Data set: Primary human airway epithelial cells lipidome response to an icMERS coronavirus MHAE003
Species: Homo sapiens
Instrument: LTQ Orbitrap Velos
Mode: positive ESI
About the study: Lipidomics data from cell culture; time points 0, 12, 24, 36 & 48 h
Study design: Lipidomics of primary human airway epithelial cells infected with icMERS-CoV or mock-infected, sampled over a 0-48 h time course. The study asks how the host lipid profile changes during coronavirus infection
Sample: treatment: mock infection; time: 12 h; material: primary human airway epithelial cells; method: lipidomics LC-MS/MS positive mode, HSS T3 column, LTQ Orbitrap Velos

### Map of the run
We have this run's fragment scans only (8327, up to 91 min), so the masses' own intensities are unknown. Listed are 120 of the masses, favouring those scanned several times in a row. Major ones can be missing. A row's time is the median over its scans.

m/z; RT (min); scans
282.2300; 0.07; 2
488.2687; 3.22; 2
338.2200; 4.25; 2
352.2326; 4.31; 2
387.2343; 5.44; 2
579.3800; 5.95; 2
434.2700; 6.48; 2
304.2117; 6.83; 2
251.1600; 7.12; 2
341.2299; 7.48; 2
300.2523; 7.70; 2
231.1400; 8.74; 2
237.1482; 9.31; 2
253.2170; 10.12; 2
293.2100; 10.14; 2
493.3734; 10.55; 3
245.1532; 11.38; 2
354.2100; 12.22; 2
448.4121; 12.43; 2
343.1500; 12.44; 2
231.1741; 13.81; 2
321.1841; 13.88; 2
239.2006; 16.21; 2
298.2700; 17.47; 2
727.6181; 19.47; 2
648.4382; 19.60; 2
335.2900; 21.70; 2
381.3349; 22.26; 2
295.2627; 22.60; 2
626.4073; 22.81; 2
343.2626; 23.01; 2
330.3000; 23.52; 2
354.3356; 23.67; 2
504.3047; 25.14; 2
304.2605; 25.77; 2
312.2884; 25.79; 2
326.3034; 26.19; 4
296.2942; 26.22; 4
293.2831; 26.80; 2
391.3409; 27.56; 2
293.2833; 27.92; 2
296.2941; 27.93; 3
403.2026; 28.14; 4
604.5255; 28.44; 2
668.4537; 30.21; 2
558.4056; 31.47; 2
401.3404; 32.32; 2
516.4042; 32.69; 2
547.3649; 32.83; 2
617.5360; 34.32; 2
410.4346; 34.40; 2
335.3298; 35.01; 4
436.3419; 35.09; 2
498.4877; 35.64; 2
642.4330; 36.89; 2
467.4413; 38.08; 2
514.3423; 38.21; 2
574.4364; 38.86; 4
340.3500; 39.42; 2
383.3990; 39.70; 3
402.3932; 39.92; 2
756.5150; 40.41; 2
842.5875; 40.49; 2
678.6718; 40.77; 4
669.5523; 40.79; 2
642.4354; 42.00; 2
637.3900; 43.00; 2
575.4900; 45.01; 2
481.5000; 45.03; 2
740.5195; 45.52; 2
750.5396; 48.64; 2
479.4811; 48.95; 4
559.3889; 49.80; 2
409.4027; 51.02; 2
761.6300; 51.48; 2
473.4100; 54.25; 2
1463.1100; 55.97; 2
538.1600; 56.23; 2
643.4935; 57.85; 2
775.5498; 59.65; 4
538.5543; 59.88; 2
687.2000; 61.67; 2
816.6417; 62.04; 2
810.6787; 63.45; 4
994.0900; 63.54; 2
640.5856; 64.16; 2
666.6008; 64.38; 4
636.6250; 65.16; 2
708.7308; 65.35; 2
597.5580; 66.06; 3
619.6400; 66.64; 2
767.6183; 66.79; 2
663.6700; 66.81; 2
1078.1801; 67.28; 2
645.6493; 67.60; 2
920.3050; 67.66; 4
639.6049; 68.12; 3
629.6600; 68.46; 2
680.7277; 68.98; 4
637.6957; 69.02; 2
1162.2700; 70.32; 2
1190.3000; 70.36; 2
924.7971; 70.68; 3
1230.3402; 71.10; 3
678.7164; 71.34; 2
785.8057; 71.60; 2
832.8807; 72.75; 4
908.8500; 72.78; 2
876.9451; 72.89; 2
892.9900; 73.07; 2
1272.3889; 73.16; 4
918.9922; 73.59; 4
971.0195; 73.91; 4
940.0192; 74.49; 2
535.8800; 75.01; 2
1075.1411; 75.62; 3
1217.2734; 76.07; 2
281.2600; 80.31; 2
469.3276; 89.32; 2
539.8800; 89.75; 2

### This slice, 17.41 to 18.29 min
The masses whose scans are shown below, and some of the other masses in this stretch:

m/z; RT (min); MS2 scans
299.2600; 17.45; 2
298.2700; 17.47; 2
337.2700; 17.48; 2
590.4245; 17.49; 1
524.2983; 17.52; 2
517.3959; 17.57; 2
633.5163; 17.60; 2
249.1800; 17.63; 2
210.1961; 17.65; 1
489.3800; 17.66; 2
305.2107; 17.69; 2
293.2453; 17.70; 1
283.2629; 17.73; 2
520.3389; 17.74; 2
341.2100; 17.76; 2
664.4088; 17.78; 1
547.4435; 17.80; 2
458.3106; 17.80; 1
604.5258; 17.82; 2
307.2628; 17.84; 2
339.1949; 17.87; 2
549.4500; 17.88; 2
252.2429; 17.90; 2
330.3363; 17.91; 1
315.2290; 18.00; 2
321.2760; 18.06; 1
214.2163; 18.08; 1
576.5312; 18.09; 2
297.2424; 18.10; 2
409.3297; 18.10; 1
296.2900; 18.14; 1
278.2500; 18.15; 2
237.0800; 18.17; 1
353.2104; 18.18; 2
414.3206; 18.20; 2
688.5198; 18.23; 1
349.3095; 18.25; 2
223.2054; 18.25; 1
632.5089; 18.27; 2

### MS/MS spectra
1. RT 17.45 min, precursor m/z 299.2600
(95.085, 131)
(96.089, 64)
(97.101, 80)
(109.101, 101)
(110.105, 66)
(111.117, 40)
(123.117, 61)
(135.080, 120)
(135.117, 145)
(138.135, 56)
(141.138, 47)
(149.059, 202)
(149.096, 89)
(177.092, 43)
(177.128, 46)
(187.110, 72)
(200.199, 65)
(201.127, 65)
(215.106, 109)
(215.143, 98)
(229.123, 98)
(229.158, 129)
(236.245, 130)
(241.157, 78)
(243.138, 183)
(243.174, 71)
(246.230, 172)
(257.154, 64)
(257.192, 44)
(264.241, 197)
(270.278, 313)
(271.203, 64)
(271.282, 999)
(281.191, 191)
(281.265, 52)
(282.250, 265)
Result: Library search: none. No confident formula. Low-mass fragments fit 123.117 C9H15+, 109.101 C8H13+, 97.101 C7H13+, 95.085 C7H11+.

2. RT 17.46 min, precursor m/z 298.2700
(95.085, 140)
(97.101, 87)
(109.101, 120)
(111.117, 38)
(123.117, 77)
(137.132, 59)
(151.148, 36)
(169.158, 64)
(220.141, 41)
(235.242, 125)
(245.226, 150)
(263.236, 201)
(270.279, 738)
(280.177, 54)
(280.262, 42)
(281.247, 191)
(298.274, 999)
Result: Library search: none. No confident formula. Low-mass fragments fit 97.101 C7H13+, 95.085 C7H11+.

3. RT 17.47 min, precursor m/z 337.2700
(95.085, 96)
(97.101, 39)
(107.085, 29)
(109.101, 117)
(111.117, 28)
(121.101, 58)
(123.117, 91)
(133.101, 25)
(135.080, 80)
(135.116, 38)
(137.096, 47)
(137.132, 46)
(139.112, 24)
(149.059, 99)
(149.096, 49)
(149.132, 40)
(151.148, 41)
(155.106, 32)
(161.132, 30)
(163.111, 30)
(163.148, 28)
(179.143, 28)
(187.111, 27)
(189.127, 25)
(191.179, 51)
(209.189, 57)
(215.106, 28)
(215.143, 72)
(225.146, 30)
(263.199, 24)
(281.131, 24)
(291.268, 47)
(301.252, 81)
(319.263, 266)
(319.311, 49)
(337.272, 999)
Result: Best ion formula, uncertain: C21H37O3+.
Fragment ions: m/z 95.085 C7H11+; m/z 97.101 C7H13+; m/z 107.085 C8H11+; m/z 109.101 C8H13+; m/z 111.117 C8H15+; m/z 121.101 C9H13+; m/z 123.117 C9H15+; m/z 133.101 C10H13+; m/z 135.080 C9H11O+; m/z 135.116 C10H15+; m/z 137.096 C9H13O+; m/z 137.132 C10H17+; m/z 139.112 C9H15O+ loss of C12H22O2; m/z 149.059 C9H9O2+; m/z 149.096 C10H13O+ loss of C11H24O2; m/z 149.132 C11H17+ loss of C10H20O3; m/z 151.148 C11H19+ loss of C10H18O3; m/z 155.106 C9H15O2+ loss of C12H22O; m/z 161.132 C12H17+ loss of C9H20O3; m/z 163.111 C11H15O+ loss of C10H22O2; m/z 163.148 C12H19+ loss of C9H18O3; m/z 179.143 C12H19O+ loss of C9H18O2; m/z 191.179 C14H23+ loss of C7H14O3; m/z 209.189 C14H25O+ loss of C7H12O2; m/z 263.199 C17H27O2+ loss of C4H10O; m/z 291.268 C20H35O+ loss of CH2O2; m/z 301.252 C21H33O+ loss of 2 H2O; m/z 319.263 C21H35O2+ loss of H2O; m/z 337.272 precursor

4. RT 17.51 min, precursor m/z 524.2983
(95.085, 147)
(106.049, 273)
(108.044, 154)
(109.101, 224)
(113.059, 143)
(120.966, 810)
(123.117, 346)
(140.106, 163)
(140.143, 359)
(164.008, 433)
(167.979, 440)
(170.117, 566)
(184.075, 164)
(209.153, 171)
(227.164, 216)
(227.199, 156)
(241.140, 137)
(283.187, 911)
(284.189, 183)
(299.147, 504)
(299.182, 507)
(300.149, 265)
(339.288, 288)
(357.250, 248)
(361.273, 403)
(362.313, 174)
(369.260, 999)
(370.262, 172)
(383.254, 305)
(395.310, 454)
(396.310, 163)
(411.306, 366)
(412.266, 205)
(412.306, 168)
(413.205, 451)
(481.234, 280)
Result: The ion is C24H47NO9P+. A better scan would help confirm this.

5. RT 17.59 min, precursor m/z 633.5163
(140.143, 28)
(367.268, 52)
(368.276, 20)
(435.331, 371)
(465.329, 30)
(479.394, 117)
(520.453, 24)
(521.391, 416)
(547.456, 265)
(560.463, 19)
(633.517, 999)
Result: Likely inorganic or metal-containing ion. A better scan would help confirm this.

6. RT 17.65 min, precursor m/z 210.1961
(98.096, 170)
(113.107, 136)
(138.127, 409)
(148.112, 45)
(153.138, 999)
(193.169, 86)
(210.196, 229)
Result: C12H24N3+; most likely C12H23N3 as [M+H]+. No structure assigned.
Fragment ions: m/z 98.096 C6H12N+ loss of C6H12N2; m/z 113.107 C6H13N2+ loss of C6H11N; m/z 138.127 C9H16N+ loss of C3H8N2; m/z 153.138 C9H17N2+ loss of C3H7N; m/z 193.169 C12H21N2+ loss of NH3; m/z 210.196 precursor

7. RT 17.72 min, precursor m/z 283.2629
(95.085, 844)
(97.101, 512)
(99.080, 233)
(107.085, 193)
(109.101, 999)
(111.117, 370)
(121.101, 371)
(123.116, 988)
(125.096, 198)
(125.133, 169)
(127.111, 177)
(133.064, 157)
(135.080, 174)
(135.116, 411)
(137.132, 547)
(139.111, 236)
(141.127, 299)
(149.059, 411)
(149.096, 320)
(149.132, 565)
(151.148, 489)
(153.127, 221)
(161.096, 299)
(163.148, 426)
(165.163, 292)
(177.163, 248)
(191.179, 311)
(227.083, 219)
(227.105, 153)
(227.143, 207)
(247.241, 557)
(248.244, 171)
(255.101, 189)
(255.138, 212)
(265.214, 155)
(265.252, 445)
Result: C18H35O2+; most likely C18H34O2 as [M+H]+. No structure assigned.
Fragment ions: m/z 95.085 C7H11+ loss of C11H24O2; m/z 97.101 C7H13+ loss of C11H22O2; m/z 99.080 C6H11O+ loss of C12H24O; m/z 107.085 C8H11+; m/z 109.101 C8H13+ loss of C10H22O2; m/z 111.117 C8H15+ loss of C10H20O2; m/z 121.101 C9H13+; m/z 123.116 C9H15+ loss of C9H20O2; m/z 125.096 C8H13O+ loss of C10H22O; m/z 125.133 C9H17+ loss of C9H18O2; m/z 127.111 C8H15O+ loss of C10H20O; m/z 135.116 C10H15+; m/z 137.132 C10H17+ loss of C8H18O2; m/z 139.111 C9H15O+ loss of C9H20O; m/z 141.127 C9H17O+ loss of C9H18O; m/z 149.132 C11H17+; m/z 151.148 C11H19+ loss of C7H16O2; m/z 153.127 C10H17O+ loss of C8H18O; m/z 165.163 C12H21+ loss of C6H14O2; m/z 247.241 C18H31+ loss of 2 H2O; m/z 265.252 C18H33O+ loss of H2O

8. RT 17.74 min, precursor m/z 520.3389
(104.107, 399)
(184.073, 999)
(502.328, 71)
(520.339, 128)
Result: Level 3: LPC 18:2 | C26H50NO7P | [M+H]+. The chain is known only by its carbons and double bonds.
Fragment ions: m/z 104.107 C5H14NO+; m/z 184.073 C5H15NO4P+; m/z 502.328 C26H49NO6P+ loss of H2O; m/z 520.339 precursor

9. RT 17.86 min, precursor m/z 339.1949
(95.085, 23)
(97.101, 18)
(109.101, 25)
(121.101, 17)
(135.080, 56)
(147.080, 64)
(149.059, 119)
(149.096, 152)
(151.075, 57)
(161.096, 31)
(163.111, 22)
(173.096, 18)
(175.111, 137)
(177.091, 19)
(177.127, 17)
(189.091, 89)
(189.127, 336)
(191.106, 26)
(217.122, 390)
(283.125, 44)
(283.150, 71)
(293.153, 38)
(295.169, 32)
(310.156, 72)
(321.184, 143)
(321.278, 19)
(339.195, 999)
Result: The ion is C22H27O3+.
Fragment ions: m/z 95.085 C7H11+; m/z 97.101 C7H13+; m/z 109.101 C8H13+; m/z 121.101 C9H13+; m/z 135.080 C9H11O+; m/z 147.080 C10H11O+ loss of C12H16O2; m/z 149.059 C9H9O2+ loss of C13H18O; m/z 149.096 C10H13O+ loss of C12H14O2; m/z 151.075 C9H11O2+ loss of C13H16O; m/z 161.096 C11H13O+ loss of C11H14O2; m/z 163.111 C11H15O+ loss of C11H12O2; m/z 173.096 C12H13O+ loss of C10H14O2; m/z 175.111 C12H15O+ loss of C10H12O2; m/z 177.091 C11H13O2+ loss of C11H14O; m/z 177.127 C12H17O+ loss of C10H10O2; m/z 189.091 C12H13O2+ loss of C10H14O; m/z 189.127 C13H17O+ loss of C9H10O2; m/z 191.106 C12H15O2+ loss of C10H12O; m/z 217.122 C14H17O2+ loss of C8H10O; m/z 293.153 C20H21O2+ loss of C2H6O; m/z 295.169 C20H23O2+ loss of C2H4O; m/z 310.156 C20H22O3+•; m/z 321.184 C22H25O2+ loss of H2O; m/z 339.195 precursor

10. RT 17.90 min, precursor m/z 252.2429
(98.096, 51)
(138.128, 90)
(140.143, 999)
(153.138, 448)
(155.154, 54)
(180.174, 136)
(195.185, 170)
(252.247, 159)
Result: C15H30N3+; most likely C15H29N3 as [M+H]+. No structure assigned.
Fragment ions: m/z 98.096 C6H12N+ loss of C9H18N2; m/z 138.128 C9H16N+ loss of C6H14N2; m/z 140.143 C9H18N+ loss of C6H12N2; m/z 153.138 C9H17N2+ loss of C6H13N; m/z 155.154 C9H19N2+ loss of C6H11N; m/z 180.174 C12H22N+ loss of C3H8N2; m/z 195.185 C12H23N2+ loss of C3H7N

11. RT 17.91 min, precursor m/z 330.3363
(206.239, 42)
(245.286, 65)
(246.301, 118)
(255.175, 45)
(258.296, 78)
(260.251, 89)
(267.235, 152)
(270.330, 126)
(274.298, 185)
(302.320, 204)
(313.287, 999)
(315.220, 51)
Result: Best ion formula, uncertain: C20H44NO2+. Much of the strong signal is not assigned to this ion.

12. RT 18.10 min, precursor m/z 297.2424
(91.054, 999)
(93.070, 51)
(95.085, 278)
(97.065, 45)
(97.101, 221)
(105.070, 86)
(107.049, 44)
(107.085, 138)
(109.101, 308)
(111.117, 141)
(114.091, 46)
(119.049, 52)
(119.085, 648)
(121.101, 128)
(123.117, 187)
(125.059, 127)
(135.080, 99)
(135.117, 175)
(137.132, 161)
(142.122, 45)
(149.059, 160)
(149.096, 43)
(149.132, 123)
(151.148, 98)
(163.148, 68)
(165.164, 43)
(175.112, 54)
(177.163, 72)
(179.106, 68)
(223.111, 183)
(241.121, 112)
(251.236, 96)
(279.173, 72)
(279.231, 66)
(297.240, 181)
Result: The ion is C18H33O3+.
Fragment ions: m/z 91.054 C7H7+; m/z 93.070 C7H9+; m/z 95.085 C7H11+; m/z 97.065 C6H9O+; m/z 97.101 C7H13+; m/z 105.070 C8H9+; m/z 107.049 C7H7O+; m/z 107.085 C8H11+ loss of C10H22O3; m/z 109.101 C8H13+ loss of C10H20O3; m/z 111.117 C8H15+ loss of C10H18O3; m/z 119.049 C8H7O+; m/z 119.085 C9H11+; m/z 121.101 C9H13+ loss of C9H20O3; m/z 123.117 C9H15+ loss of C9H18O3; m/z 125.059 C7H9O2+ loss of C11H24O; m/z 135.080 C9H11O+; m/z 135.117 C10H15+ loss of C8H18O3; m/z 137.132 C10H17+ loss of C8H16O3; m/z 149.096 C10H13O+; m/z 149.132 C11H17+ loss of C7H16O3; m/z 151.148 C11H19+ loss of C7H14O3; m/z 163.148 C12H19+ loss of C6H14O3; m/z 165.164 C12H21+ loss of C6H12O3; m/z 177.163 C13H21+ loss of C5H12O3; m/z 251.236 C17H31O+ loss of CH2O2; m/z 279.231 C18H31O2+ loss of H2O; m/z 297.240 precursor

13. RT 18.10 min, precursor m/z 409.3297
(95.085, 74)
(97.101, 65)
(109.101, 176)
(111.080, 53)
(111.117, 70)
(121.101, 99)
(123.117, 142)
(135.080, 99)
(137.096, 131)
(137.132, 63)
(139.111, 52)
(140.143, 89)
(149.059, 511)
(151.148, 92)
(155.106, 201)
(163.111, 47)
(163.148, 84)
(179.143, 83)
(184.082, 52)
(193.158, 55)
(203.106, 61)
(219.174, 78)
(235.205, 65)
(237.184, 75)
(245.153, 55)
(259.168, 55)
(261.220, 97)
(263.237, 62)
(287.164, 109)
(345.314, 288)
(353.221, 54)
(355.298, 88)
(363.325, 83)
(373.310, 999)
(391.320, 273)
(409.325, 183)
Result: The ion is C25H45O4+.
Fragment ions: m/z 95.085 C7H11+; m/z 97.101 C7H13+; m/z 109.101 C8H13+; m/z 111.080 C7H11O+; m/z 111.117 C8H15+; m/z 121.101 C9H13+; m/z 123.117 C9H15+; m/z 135.080 C9H11O+; m/z 137.096 C9H13O+; m/z 137.132 C10H17+; m/z 139.111 C9H15O+; m/z 149.059 C9H9O2+; m/z 151.148 C11H19+; m/z 155.106 C9H15O2+; m/z 163.111 C11H15O+; m/z 163.148 C12H19+; m/z 179.143 C12H19O+; m/z 193.158 C13H21O+; m/z 203.106 C13H15O2+; m/z 219.174 C15H23O+ loss of C10H22O3; m/z 235.205 C16H27O+ loss of C9H18O3; m/z 237.184 C15H25O2+ loss of C10H20O2; m/z 261.220 C18H29O+ loss of C7H16O3; m/z 263.237 C18H31O+ loss of C7H14O3; m/z 345.314 C24H41O+ loss of CH2O2 + H2O; m/z 355.298 C25H39O+ loss of 3 H2O; m/z 363.325 C24H43O2+ loss of CH2O2; m/z 373.310 C25H41O2+ loss of 2 H2O; m/z 391.320 C25H43O3+ loss of H2O

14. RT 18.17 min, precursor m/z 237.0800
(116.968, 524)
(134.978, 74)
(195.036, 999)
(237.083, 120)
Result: Likely inorganic or metal-containing ion.

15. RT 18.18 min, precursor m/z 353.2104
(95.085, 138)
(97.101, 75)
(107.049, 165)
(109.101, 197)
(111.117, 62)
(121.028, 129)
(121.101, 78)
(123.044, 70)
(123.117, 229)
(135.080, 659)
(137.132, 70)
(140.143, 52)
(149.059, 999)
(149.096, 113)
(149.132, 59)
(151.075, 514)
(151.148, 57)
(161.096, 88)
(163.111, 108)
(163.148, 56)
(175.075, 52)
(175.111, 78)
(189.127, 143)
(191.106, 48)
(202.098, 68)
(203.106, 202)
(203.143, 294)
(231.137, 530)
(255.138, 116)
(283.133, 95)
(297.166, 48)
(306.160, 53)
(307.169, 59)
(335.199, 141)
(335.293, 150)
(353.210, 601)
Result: The ion is C23H29O3+.
Fragment ions: m/z 95.085 C7H11+; m/z 97.101 C7H13+; m/z 107.049 C7H7O+; m/z 109.101 C8H13+; m/z 111.117 C8H15+; m/z 121.028 C7H5O2+; m/z 121.101 C9H13+; m/z 123.044 C7H7O2+; m/z 123.117 C9H15+; m/z 135.080 C9H11O+; m/z 137.132 C10H17+; m/z 149.059 C9H9O2+; m/z 149.096 C10H13O+; m/z 149.132 C11H17+; m/z 151.075 C9H11O2+; m/z 151.148 C11H19+; m/z 161.096 C11H13O+ loss of C12H16O2; m/z 163.111 C11H15O+ loss of C12H14O2; m/z 163.148 C12H19+ loss of C11H10O3; m/z 175.075 C11H11O2+ loss of C12H18O; m/z 175.111 C12H15O+ loss of C11H14O2; m/z 189.127 C13H17O+ loss of C10H12O2; m/z 191.106 C12H15O2+ loss of C11H14O; m/z 203.106 C13H15O2+ loss of C10H14O; m/z 203.143 C14H19O+ loss of C9H10O2; m/z 231.137 C15H19O2+ loss of C8H10O; m/z 255.138 C17H19O2+ loss of C6H10O; m/z 283.133 C18H19O3+ loss of C5H10; m/z 307.169 C21H23O2+ loss of C2H6O; m/z 335.199 C23H27O2+ loss of H2O; m/z 353.210 precursor

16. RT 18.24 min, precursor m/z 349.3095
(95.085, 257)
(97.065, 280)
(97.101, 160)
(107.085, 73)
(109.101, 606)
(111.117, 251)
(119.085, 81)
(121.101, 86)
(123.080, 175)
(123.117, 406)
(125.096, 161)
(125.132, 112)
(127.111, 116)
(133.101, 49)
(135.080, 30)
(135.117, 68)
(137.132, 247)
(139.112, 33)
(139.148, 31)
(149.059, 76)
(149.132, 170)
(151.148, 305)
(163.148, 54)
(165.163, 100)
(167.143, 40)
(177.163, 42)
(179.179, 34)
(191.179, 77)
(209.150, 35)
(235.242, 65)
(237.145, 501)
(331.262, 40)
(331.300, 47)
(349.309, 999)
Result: The ion is C23H41O2+.
Fragment ions: m/z 95.085 C7H11+; m/z 97.065 C6H9O+; m/z 97.101 C7H13+; m/z 107.085 C8H11+; m/z 109.101 C8H13+; m/z 111.117 C8H15+; m/z 119.085 C9H11+; m/z 121.101 C9H13+; m/z 123.080 C8H11O+; m/z 123.117 C9H15+; m/z 125.096 C8H13O+; m/z 125.132 C9H17+; m/z 127.111 C8H15O+; m/z 133.101 C10H13+; m/z 135.080 C9H11O+; m/z 135.117 C10H15+; m/z 137.132 C10H17+; m/z 139.112 C9H15O+; m/z 139.148 C10H19+; m/z 149.132 C11H17+; m/z 151.148 C11H19+ loss of C12H22O2; m/z 163.148 C12H19+ loss of C11H22O2; m/z 165.163 C12H21+ loss of C11H20O2; m/z 167.143 C11H19O+ loss of C12H22O; m/z 177.163 C13H21+ loss of C10H20O2; m/z 179.179 C13H23+ loss of C10H18O2; m/z 191.179 C14H23+ loss of C9H18O2; m/z 235.242 C17H31+ loss of C6H10O2; m/z 331.300 C23H39O+ loss of H2O; m/z 349.309 precursor

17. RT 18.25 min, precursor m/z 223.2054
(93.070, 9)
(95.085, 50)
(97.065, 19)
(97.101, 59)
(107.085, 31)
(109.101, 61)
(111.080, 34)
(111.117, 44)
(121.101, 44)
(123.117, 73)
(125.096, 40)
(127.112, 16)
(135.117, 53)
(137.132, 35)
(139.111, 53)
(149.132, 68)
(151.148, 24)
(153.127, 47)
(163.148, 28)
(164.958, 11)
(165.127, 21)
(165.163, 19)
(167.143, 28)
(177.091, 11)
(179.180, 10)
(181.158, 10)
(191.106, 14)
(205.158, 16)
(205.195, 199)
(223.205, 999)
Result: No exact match. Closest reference: FA 14:1 ([M+H-H2O]+ 209.1900), shifted by +14.0157 (+CH2). Ion formula C15H27O+. Reads as one more CH2 (methylated form or homolog). The scaffold is a hypothesis.
Fragment ions: m/z 93.070 C7H9+ loss of C8H18O; m/z 95.085 C7H11+ loss of C8H16O; m/z 97.065 C6H9O+ loss of C9H18; m/z 97.101 C7H13+ loss of C8H14O; m/z 107.085 C8H11+ loss of C7H16O; m/z 109.101 C8H13+ loss of C7H14O; m/z 111.080 C7H11O+ loss of C8H16; m/z 111.117 C8H15+ loss of C7H12O; m/z 121.101 C9H13+ loss of C6H14O; m/z 123.117 C9H15+ loss of C6H12O; m/z 125.096 C8H13O+ loss of C7H14; m/z 127.112 C8H15O+ loss of C7H12; m/z 135.117 C10H15+ loss of C5H12O; m/z 137.132 C10H17+ loss of C5H10O; m/z 139.111 C9H15O+ loss of C6H12; m/z 149.132 C11H17+ loss of C4H10O; m/z 151.148 C11H19+ loss of C4H8O; m/z 153.127 C10H17O+ loss of C5H10; m/z 163.148 C12H19+ loss of C3H8O; m/z 165.163 C12H21+ loss of C3H6O; m/z 167.143 C11H19O+ loss of C4H8; m/z 205.195 C15H25+ loss of H2O; m/z 223.205 precursor

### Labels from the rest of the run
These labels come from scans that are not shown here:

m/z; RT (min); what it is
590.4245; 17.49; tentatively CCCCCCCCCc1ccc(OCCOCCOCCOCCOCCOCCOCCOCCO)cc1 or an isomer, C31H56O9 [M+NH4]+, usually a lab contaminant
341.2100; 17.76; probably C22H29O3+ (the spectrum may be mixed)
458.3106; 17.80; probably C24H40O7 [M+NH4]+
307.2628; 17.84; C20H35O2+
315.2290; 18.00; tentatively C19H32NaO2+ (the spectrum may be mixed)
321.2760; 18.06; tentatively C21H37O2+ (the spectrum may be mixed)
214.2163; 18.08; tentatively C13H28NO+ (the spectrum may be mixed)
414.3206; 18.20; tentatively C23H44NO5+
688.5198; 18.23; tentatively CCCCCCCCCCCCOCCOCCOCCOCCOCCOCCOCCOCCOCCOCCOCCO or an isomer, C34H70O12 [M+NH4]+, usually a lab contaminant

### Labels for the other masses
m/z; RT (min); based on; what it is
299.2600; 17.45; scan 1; not assigned
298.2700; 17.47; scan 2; not assigned
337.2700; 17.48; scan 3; tentatively C21H37O3+
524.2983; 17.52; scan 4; probably C24H47NO9P+
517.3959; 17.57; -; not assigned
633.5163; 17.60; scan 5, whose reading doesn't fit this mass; not assigned
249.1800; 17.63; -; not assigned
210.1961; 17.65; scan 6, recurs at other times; probably C12H23N3 [M+H]+ (perhaps background, or a peak's tail)
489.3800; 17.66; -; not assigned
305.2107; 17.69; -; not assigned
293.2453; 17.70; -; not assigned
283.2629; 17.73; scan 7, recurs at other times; probably C18H34O2 [M+H]+ (perhaps background, or a peak's tail)
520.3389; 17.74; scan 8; LPC 18:2, C26H50NO7P [M+H]+
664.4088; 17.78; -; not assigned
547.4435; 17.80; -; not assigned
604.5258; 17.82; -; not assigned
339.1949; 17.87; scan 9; C22H27O3+
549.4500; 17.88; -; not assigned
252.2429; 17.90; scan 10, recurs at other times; probably C15H29N3 [M+H]+ (perhaps background, or a peak's tail)
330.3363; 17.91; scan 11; tentatively C20H44NO2+ (the spectrum may be mixed)
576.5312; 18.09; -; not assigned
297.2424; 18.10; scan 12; C18H33O3+
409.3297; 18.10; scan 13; C25H45O4+
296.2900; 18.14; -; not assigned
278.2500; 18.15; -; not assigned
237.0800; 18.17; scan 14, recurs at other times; probably an inorganic or metal-containing ion (perhaps background, or a peak's tail)
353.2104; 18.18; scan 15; C23H29O3+
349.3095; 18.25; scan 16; C23H41O2+
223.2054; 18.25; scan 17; C15H27O+
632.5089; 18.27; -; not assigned